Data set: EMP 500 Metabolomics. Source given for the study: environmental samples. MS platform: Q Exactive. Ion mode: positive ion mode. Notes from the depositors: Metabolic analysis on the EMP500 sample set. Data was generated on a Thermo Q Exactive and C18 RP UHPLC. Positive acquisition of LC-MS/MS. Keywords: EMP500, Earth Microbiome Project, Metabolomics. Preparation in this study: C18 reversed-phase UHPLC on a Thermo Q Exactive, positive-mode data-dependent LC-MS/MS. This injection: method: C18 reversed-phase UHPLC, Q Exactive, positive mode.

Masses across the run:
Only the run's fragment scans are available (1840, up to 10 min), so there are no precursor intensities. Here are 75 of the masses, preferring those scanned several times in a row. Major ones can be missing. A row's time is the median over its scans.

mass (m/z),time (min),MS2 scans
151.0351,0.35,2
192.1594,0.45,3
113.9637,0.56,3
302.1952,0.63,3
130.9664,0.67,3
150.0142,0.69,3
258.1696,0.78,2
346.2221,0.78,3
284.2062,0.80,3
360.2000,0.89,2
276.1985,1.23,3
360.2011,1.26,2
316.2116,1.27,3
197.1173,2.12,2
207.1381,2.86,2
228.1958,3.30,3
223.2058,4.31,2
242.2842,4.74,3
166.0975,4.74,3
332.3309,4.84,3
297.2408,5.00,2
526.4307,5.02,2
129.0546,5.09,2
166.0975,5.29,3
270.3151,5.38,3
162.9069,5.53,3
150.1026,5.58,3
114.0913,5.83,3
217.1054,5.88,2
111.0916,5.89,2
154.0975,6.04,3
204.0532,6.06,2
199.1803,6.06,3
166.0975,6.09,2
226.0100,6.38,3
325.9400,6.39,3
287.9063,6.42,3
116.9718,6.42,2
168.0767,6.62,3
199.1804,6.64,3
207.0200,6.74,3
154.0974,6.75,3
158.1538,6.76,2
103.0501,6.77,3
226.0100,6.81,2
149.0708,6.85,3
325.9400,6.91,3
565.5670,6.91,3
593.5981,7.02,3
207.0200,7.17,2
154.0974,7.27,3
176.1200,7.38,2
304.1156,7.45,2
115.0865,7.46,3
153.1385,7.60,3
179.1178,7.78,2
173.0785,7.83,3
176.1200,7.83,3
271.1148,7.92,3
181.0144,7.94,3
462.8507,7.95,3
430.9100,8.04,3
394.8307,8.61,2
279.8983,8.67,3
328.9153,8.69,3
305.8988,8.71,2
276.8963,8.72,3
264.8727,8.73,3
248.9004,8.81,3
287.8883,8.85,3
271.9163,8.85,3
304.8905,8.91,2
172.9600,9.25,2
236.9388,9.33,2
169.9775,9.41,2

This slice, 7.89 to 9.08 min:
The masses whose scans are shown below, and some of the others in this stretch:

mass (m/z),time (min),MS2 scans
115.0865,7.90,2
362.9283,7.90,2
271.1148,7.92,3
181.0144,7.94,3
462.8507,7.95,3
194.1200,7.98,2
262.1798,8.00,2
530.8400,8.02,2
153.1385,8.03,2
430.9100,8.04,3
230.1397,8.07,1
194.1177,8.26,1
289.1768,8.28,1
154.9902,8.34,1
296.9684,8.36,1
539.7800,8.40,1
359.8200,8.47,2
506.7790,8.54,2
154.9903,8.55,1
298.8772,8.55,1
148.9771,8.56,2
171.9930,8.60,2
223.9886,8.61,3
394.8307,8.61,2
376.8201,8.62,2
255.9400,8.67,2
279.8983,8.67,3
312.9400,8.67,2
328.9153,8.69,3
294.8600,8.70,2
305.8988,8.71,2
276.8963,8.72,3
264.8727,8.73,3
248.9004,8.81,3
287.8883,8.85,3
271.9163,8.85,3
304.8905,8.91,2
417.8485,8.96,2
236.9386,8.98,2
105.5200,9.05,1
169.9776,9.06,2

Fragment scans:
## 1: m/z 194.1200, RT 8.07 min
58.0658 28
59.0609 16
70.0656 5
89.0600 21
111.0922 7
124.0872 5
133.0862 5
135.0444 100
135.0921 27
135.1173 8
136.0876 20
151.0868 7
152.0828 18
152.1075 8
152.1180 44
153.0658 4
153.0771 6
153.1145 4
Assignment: Small ions: 152.1075 C9H14NO+, 135.1173 C10H15+, 89.0600 C4H9O2+, 70.0656 C4H8N+, 58.0658 C3H8N+. No formula scored well. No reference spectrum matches.

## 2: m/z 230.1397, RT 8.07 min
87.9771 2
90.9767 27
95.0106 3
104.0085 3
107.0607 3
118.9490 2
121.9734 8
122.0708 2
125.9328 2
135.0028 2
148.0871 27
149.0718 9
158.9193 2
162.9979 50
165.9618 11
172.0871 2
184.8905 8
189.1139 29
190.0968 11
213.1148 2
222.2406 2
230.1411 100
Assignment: Best ion formula, uncertain: C12H16N5+. This scan alone may not settle the call.

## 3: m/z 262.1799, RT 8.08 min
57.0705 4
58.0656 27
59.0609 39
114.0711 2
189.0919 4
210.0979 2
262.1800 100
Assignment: Best ion formula, uncertain: C16H24NO2+. This scan alone may not settle the call.

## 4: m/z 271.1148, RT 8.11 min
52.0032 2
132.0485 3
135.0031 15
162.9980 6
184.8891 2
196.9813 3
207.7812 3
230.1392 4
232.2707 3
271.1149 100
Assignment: Reads as inorganic or metal-containing ion. This scan alone may not settle the call.

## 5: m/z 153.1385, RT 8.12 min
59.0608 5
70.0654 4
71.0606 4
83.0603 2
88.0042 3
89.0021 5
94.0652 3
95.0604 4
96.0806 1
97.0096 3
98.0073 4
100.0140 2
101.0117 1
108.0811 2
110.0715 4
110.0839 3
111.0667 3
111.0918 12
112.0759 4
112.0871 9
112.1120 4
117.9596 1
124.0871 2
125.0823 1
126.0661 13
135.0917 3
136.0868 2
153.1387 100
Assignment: Losses from the precursor: C3H6 to 111.0918, C2H7N to 108.0811, C3H9N to 94.0652. Best ion formula, uncertain: C9H17N2+.

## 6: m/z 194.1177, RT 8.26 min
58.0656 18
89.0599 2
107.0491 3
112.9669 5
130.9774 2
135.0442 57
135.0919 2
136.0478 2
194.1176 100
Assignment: Losses from the precursor: C3H9N to 135.0442. Likely formula C11H15NO2 ([M+H]+, ion C11H16NO2+). This scan alone may not settle the call.

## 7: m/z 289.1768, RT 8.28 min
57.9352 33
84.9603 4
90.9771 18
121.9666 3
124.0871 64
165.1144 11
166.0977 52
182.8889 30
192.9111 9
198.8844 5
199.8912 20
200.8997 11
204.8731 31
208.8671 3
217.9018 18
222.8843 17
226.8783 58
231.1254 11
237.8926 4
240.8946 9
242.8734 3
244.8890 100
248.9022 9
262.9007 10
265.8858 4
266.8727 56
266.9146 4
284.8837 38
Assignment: Best ion formula, uncertain: C14H21N6O+. This ion alone may not settle the call. Much of the strong signal is not assigned to this ion.

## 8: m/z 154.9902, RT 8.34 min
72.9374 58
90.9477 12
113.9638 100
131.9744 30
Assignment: Reads as inorganic or metal-containing ion.

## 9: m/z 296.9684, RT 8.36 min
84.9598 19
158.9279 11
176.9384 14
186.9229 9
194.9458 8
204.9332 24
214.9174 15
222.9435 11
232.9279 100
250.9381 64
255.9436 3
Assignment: Reads as inorganic or metal-containing ion.

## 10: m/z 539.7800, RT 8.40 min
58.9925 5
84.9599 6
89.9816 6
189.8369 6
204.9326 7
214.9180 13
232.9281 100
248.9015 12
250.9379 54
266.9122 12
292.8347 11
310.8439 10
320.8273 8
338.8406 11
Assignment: Reads as inorganic or metal-containing ion.

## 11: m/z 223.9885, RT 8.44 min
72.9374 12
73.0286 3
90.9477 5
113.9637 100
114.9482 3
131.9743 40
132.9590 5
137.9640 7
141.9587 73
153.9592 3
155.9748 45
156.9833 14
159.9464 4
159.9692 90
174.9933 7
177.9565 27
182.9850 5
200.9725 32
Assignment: Reads as inorganic or metal-containing ion.

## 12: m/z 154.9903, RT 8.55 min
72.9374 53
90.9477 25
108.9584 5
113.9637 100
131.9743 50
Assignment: Reads as inorganic or metal-containing ion.

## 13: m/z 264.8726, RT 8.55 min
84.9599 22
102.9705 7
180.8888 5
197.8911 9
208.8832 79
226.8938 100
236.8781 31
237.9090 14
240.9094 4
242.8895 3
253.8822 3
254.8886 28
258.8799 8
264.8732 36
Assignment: Reads as inorganic or metal-containing ion.

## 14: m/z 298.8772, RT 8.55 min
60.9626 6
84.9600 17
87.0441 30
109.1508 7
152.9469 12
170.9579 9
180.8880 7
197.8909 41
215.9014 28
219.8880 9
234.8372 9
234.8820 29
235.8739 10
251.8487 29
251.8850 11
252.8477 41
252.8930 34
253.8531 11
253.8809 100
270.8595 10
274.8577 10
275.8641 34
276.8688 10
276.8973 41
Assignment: Reads as inorganic or metal-containing ion.

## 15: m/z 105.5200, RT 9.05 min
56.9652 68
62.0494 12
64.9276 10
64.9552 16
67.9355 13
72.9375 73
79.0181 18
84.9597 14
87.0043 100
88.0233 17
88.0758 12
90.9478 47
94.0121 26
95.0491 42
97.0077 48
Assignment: No formula scored well. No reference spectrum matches.

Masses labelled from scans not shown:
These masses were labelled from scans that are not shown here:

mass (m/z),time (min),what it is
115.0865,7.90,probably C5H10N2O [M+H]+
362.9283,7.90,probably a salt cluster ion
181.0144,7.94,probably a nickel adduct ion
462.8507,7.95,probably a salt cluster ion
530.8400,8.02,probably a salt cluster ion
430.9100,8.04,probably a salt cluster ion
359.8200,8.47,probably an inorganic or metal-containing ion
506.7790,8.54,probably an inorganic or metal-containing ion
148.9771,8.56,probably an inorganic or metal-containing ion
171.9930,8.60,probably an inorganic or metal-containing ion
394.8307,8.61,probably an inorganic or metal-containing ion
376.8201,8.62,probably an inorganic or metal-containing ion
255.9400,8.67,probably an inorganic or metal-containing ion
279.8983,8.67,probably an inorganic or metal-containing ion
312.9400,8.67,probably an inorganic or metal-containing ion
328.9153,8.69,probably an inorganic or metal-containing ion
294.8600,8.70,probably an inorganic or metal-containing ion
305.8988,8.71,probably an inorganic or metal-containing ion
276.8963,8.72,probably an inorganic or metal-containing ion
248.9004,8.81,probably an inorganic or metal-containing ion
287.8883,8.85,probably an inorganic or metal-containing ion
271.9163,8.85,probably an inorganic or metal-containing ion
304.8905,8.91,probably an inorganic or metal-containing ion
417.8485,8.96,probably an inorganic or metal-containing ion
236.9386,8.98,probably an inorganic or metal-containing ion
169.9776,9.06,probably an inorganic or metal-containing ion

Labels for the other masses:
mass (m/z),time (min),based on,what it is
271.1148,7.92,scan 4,probably an inorganic or metal-containing ion
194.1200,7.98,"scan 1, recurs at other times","unknown (perhaps background, or a peak's tail)"
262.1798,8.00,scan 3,tentatively C16H24NO2+
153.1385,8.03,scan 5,tentatively C9H17N2+
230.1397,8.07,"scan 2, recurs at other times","tentatively C12H16N5+ (perhaps background, or a peak's tail)"
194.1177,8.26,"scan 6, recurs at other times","probably C11H15NO2 [M+H]+ (perhaps background, or a peak's tail)"
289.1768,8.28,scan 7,tentatively C14H21N6O+ (the spectrum may be mixed)
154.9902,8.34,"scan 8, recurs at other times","probably an inorganic or metal-containing ion (perhaps background, or a peak's tail)"
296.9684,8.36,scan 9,probably an inorganic or metal-containing ion
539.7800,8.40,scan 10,probably an inorganic or metal-containing ion
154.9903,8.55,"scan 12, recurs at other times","probably an inorganic or metal-containing ion (perhaps background, or a peak's tail)"
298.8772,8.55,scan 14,probably an inorganic or metal-containing ion
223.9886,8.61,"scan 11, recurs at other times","probably an inorganic or metal-containing ion (perhaps background, or a peak's tail)"
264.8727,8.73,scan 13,probably an inorganic or metal-containing ion
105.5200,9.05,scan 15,unknown